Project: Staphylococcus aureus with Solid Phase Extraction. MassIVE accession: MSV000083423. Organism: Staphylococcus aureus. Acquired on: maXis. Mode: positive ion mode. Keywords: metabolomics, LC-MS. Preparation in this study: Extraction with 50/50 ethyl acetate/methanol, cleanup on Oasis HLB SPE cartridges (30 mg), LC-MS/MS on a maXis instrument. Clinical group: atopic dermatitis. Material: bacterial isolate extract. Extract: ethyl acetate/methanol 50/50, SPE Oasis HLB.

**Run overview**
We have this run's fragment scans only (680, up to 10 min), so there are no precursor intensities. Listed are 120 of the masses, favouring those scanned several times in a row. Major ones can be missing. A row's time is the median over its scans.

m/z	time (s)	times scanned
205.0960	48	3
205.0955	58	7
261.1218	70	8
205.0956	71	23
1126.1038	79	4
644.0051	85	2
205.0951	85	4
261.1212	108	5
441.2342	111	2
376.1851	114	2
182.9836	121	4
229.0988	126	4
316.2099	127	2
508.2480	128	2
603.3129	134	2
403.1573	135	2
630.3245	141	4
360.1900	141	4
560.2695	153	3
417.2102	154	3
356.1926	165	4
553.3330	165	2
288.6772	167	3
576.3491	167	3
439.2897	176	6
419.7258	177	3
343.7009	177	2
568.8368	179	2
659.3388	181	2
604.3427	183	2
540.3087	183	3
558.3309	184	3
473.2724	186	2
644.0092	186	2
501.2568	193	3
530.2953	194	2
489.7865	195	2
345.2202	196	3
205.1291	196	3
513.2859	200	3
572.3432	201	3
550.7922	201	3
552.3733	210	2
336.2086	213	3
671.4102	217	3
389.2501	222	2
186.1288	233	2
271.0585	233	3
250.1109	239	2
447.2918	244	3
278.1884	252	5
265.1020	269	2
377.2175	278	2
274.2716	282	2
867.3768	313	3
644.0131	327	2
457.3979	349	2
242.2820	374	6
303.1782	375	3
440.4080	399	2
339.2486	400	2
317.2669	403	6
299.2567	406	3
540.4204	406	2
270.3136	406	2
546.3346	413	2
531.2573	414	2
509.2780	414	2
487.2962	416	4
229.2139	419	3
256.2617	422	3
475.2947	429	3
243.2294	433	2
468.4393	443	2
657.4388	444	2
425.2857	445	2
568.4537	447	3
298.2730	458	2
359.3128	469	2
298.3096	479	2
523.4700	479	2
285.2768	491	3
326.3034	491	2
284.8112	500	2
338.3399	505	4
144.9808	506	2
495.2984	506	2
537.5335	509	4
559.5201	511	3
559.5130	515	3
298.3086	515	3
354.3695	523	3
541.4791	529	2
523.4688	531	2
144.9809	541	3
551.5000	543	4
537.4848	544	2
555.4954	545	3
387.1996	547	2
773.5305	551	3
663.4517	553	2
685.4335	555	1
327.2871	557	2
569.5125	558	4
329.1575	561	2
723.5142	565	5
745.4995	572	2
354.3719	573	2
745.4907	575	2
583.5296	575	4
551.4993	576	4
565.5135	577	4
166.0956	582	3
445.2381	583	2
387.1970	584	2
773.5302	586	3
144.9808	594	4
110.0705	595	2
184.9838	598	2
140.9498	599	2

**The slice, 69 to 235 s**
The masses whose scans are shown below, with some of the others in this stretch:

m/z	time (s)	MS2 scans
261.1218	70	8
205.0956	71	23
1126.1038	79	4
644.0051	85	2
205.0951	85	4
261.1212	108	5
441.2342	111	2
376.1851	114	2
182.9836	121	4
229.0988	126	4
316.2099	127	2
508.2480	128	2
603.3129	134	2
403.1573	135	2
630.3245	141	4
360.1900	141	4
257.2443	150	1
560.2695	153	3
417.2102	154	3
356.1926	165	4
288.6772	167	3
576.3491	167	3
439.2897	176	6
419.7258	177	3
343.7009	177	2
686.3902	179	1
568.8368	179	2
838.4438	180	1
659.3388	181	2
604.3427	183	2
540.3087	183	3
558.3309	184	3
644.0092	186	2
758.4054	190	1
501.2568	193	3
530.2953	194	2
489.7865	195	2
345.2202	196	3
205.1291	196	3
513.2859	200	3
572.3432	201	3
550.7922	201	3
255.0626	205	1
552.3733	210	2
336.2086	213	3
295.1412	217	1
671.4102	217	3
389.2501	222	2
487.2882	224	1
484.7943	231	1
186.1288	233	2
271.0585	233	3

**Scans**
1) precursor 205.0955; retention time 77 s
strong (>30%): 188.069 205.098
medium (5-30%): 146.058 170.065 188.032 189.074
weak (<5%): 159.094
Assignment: [M+H]+ of C11H12N2O2: Tryptophan, NC(Cc1c[nH]c2ccccc12)C(=O)O.
Ranked candidates for C11H12N2O2 [M+H]+:
  Tryptophan, NC(Cc1c[nH]c2ccccc12)C(=O)O 0.91
  not listed 0.09
Peak formulas, by exact mass:
  146.058 C9H8NO+
  188.069 C11H10NO2+
  205.098 precursor

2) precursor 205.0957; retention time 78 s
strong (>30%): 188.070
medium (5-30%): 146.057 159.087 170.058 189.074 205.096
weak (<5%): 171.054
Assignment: Composition C11H13N2O2+; not identified further. Class: Indoles and derivatives.
Peak formulas, by exact mass:
  170.058 C11H8NO+
  171.054 C10H7N2O+
  188.070 C11H10NO2+
  205.096 precursor

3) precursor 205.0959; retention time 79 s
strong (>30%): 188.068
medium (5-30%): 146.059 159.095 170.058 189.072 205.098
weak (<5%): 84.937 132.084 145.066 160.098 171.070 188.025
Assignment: Neutral formula C11H12N2O2 ([M+H]+); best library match Tryptophan, SMILES NC(Cc1c[nH]c2ccccc12)C(=O)O. Alternative with the same formula: O=C(O)CNCc1c[nH]c2ccccc12.
Peak formulas, by exact mass:
  146.059 C9H8NO+
  170.058 C11H8NO+
  188.068 C11H10NO2+
  205.098 precursor

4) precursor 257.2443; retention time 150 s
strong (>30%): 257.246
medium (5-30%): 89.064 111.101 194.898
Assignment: Tentative composition C16H33O2+. This scan alone may not settle the call.

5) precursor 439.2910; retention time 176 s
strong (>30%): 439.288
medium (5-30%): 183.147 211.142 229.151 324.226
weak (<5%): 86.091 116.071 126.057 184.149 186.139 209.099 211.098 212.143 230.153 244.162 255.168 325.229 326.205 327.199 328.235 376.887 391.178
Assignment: C22H39N4O5+; most likely C22H38N4O5 as [M+H]+. No structure assigned.
Ranked candidates for C22H38N4O5 [M+H]+:
  CC(C)CC(N)C(=O)N1CCCC1C(=O)NC(CC(C)C)C(=O)N1CCCC1C(=O)O (in silico) 0.07
  CCC(C)C(N)C(=O)N1CCCC1C(=O)NC(CC(C)C)C(=O)N1CCCC1C(=O)O (in silico) 0.04
  CCC(C)C(NC(=O)C1CCCN1C(=O)C(N)CC(C)C)C(=O)N1CCCC1C(=O)O (in silico) 0.03
  not listed 0.86
Peak formulas, by exact mass:
  116.071 C5H10NO2+
  183.147 C10H19N2O+
  211.142 C11H19N2O2+
  244.162 C11H22N3O3+
  324.226 C17H30N3O3+
  326.205 C16H28N3O4+
  327.199 C15H27N4O4+
  439.288 precursor

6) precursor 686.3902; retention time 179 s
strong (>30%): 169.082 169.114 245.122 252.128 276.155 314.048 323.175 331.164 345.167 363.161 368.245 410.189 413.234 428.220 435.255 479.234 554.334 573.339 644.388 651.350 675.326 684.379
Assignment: Precursor loses H2O + NH3 to 651.350. No formula scored well. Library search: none.

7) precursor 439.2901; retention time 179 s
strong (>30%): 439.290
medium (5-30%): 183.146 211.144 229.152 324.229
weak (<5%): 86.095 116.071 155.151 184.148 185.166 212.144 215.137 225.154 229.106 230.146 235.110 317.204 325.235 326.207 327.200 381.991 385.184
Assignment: C22H39N4O5+; most likely C22H38N4O5 as [M+H]+. No structure assigned.
Ranked candidates for C22H38N4O5 [M+H]+:
  CC(C)CC(N)C(=O)N1CCCC1C(=O)NC(CC(C)C)C(=O)N1CCCC1C(=O)O (in silico) 0.07
  CCC(C)C(N)C(=O)N1CCCC1C(=O)NC(CC(C)C)C(=O)N1CCCC1C(=O)O (in silico) 0.04
  CCC(C)C(NC(=O)C1CCCN1C(=O)C(N)CC(C)C)C(=O)N1CCCC1C(=O)O (in silico) 0.03
  not listed 0.86
Peak formulas, by exact mass:
  86.095 C5H12N+
  116.071 C5H10NO2+
  183.146 C10H19N2O+
  185.166 C10H21N2O+
  211.144 C11H19N2O2+
  225.154 C7H21N4O4+
  229.152 C11H21N2O3+
  317.204 C15H29N2O5+
  327.200 C15H27N4O4+
  439.290 precursor

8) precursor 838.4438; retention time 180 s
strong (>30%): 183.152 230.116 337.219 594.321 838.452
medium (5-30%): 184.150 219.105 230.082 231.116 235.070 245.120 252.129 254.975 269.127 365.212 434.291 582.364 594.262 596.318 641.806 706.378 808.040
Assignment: C41H60N9O10+; most likely C41H59N9O10 as [M+H]+. No structure assigned. This scan alone may not settle the call.
Ranked candidates for C41H59N9O10 [M+H]+:
  CCC(C)C(NC(=O)C1CCCN1C(=O)CNC(=O)C1CCCN1C(=O)C(Cc1ccccc1)NC(=O)C1CCCN1)C(=O)N1CCCC1C(=O)NC(CC(N)=O)C(=O)O 0.35
  CC(C)CC(NC(=O)C1CCCN1C(=O)CNC(=O)C1CCCN1C(=O)C(Cc1ccccc1)NC(=O)C1CCCN1)C(=O)N1CCCC1C(=O)NC(CC(N)=O)C(=O)O (in silico) 0.03
  not listed 0.62

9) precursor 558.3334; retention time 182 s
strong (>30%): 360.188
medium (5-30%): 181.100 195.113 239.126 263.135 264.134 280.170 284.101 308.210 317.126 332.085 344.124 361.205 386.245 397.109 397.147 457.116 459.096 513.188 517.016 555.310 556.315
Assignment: Tentatively CC(C)C(N)C(=O)NC(C(=O)N1CCCC1C(=O)N1CCCC1C(=O)NC(Cc1ccccc1)C(=O)O)C(C)C or a related isomer (C29H43N5O6, [M+H]+). This scan alone may not settle the call.
Peak formulas, by exact mass:
  181.100 C14H13+
  195.113 C10H15N2O2+
  263.135 C9H19N4O5+
  264.134 C13H18N3O3+
  280.170 C19H22NO+
  317.126 C15H17N4O4+
  332.085 C15H14N3O6+
  344.124 C17H18N3O5+
  361.205 C15H29N4O6+

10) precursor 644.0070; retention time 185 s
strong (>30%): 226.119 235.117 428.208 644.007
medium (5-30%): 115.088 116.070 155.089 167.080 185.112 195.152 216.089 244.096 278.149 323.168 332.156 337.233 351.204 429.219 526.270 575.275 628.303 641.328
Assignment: Small ions: 116.070 C5H10NO2+, 115.088 C5H11N2O+. No formula scored well. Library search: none.

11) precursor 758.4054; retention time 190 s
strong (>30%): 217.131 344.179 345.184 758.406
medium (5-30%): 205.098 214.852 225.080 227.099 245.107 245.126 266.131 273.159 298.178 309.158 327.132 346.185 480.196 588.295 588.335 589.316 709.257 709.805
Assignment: C37H56N7O10+; most likely C37H55N7O10 as [M+H]+. No structure assigned. This scan alone may not settle the call.
Ranked candidates for C37H55N7O10 [M+H]+:
  CC(NC(=O)C(N)C(C)C)C(=O)N1CCCC1C(=O)NC(Cc1ccccc1)C(=O)N1CCCC1C(=O)NC(CCC(=O)O)C(=O)NC(C(=O)O)C(C)C (in silico) 0.18
  not listed 0.82
Peak formulas, by exact mass:
  205.098 C11H13N2O2+
  227.099 C5H15N4O6+
  266.131 C16H16N3O+
  273.159 C16H21N2O2+
  309.158 C19H21N2O2+
  758.406 precursor

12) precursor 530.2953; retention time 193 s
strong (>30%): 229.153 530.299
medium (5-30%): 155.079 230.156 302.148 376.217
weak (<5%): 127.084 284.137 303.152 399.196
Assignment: C27H40N5O6+; most likely C27H39N5O6 as [M+H]+. No structure assigned.
Ranked candidates for C27H39N5O6 [M+H]+:
  CCC(C)C(NC(=O)C1CCCN1C(=O)C(Cc1ccccc1)NC(=O)C1CCCN1C(=O)CN)C(=O)O 0.45
  CC(C)CC(NC(=O)C1CCCN1C(=O)C(Cc1ccccc1)NC(=O)C1CCCN1C(=O)CN)C(=O)O 0.14
  not listed 0.41
Peak formulas, by exact mass:
  229.153 C11H21N2O3+
  376.217 C15H30N5O6+
  530.299 precursor

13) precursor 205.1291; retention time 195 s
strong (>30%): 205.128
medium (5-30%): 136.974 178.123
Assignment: Tentative composition C10H18N2NaO+. This scan alone may not settle the call.

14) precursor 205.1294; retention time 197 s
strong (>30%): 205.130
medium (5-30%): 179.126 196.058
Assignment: Tentative composition C10H18N2NaO+. This scan alone may not settle the call.

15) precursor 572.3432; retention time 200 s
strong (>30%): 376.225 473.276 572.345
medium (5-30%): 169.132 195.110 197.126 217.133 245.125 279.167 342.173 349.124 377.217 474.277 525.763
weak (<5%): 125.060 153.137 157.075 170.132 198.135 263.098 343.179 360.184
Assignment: C30H46N5O6+; most likely C30H45N5O6 as [M+H]+. No structure assigned.
Ranked candidates for C30H45N5O6 [M+H]+:
  CC(C)CC(NC(=O)C(Cc1ccccc1)NC(=O)C1CCCN1C(=O)C1CCCN1C(=O)C(N)C(C)C)C(=O)O 0.45
  CCC(C)C(NC(=O)C(Cc1ccccc1)NC(=O)C1CCCN1C(=O)C1CCCN1C(=O)C(N)C(C)C)C(=O)O (in silico) 0.04
  not listed 0.51
Peak formulas, by exact mass:
  125.060 C7H9O2+
  153.137 C9H17N2+
  157.075 C10H9N2+
  169.132 C9H17N2O+
  198.135 C8H16N5O+
  217.133 C13H17N2O+
  263.098 C8H15N4O6+
  342.173 C14H24N5O5+
  343.179 C18H23N4O3+
  360.184 C14H26N5O6+
  473.276 C25H37N4O5+
  572.345 precursor

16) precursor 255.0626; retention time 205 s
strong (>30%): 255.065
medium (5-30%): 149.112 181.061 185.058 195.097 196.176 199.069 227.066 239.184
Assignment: Tentative composition C15H11O4+.

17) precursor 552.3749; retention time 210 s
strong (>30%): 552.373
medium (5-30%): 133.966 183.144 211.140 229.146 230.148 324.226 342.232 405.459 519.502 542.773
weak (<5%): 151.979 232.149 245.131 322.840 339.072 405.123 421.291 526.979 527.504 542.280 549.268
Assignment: Tentative composition C28H50N5O6+.
Ranked candidates for C28H49N5O6 [M+H]+:
  CC(C)CC(N)C(=O)N1CCCC1C(=O)NC(CC(C)C)C(=O)N1CCCC1C(=O)NC(CC(C)C)C(=O)O 0.05
  CC(C)CC(N)C(=O)N1CCCC1C(=O)N1CCCC1C(=O)NC(CC(C)C)C(=O)NC(CC(C)C)C(=O)O 0.03
  CC(C)CC(NC(=O)C(CC(C)C)NC(=O)C1CCCN1C(=O)C(CC(C)C)NC(=O)C1CCCN1)C(=O)O 0.03
  not listed 0.89
Peak formulas, by exact mass:
  211.140 C6H19N4O4+
  245.131 C19H17+
  342.232 C12H32N5O6+
  552.373 precursor

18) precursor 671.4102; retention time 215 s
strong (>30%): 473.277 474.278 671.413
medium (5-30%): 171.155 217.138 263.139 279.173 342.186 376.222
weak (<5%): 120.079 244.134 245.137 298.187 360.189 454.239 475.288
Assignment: Tentatively CC(C)CC(NC(=O)C(Cc1ccccc1)NC(=O)C1CCCN1C(=O)C1CCCN1C(=O)C(NC(=O)C(N)C(C)C)C(C)C)C(=O)O or a related isomer (C35H54N6O7, [M+H]+).
Peak formulas, by exact mass:
  120.079 C8H10N+
  217.138 C7H17N6O2+
  263.139 C14H19N2O3+
  279.173 C20H23O+
  342.186 C24H24NO+
  473.277 C25H37N4O5+
  671.413 precursor

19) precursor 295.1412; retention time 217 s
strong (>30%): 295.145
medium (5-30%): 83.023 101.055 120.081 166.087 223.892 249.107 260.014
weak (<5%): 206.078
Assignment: Tentative composition C18H19N2O2+. This scan alone may not settle the call.

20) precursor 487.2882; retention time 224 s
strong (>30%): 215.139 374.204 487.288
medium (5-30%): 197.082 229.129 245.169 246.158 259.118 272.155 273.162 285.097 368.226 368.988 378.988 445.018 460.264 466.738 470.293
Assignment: C26H39N4O5+; most likely C26H38N4O5 as [M+H]+. No structure assigned. This scan alone may not settle the call.
Peak formulas, by exact mass:
  215.139 C10H19N2O3+
  229.129 C9H17N4O3+
  246.158 C14H20N3O+
  259.118 C13H15N4O2+
  285.097 C14H13N4O3+
  374.204 C20H28N3O4+
  487.288 precursor

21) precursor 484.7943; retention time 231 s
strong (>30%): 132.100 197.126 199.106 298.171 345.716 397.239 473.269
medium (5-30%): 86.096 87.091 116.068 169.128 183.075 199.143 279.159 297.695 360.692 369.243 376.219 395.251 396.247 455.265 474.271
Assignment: Small ions: 87.091 C4H11N2+, 86.096 C5H12N+. No formula scored well. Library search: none.

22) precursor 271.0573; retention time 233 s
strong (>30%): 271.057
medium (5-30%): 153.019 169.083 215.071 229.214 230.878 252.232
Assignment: Tentative composition C15H11O5+. This scan alone may not settle the call.

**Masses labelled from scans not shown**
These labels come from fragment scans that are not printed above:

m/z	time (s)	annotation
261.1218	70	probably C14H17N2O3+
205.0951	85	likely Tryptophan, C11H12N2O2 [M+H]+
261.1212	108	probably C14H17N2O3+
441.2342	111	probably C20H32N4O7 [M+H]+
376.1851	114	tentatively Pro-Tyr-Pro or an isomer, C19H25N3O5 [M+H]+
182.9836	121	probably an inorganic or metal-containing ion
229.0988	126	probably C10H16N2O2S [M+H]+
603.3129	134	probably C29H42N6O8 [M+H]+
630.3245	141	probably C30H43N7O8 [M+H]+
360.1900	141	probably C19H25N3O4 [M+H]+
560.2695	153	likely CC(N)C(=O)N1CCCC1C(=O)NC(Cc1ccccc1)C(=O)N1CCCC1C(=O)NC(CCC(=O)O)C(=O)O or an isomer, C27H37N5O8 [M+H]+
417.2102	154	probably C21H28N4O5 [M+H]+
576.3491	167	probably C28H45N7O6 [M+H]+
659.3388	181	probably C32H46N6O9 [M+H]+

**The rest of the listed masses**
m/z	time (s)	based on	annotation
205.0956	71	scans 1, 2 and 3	Tryptophan, C11H12N2O2 [M+H]+
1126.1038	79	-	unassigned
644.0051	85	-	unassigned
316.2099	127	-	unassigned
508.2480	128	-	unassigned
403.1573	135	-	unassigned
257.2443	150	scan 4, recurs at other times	tentatively C16H33O2+ (perhaps background, or a peak's tail)
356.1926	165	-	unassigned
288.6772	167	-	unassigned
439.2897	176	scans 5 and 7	probably C22H38N4O5 [M+H]+
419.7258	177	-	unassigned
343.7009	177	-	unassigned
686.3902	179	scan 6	unassigned
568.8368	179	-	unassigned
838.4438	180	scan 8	probably C41H59N9O10 [M+H]+
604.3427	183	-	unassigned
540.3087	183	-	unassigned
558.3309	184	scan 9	tentatively CC(C)C(N)C(=O)NC(C(=O)N1CCCC1C(=O)N1CCCC1C(=O)NC(Cc1ccccc1)C(=O)O)C(C)C or an isomer, C29H43N5O6 [M+H]+
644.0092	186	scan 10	unassigned
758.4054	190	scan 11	probably C37H55N7O10 [M+H]+
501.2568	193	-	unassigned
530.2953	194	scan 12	probably C27H39N5O6 [M+H]+
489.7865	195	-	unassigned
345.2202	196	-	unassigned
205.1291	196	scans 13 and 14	tentatively C10H18N2NaO+
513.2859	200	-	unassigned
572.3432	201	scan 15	probably C30H45N5O6 [M+H]+
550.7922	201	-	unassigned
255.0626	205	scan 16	tentatively C15H11O4+
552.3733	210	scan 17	tentatively C28H50N5O6+
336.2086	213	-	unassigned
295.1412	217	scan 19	tentatively C18H19N2O2+
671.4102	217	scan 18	tentatively CC(C)CC(NC(=O)C(Cc1ccccc1)NC(=O)C1CCCN1C(=O)C1CCCN1C(=O)C(NC(=O)C(N)C(C)C)C(C)C)C(=O)O or an isomer, C35H54N6O7 [M+H]+
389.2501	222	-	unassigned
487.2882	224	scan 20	probably C26H38N4O5 [M+H]+
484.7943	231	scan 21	unassigned
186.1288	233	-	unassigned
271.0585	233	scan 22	tentatively C15H11O5+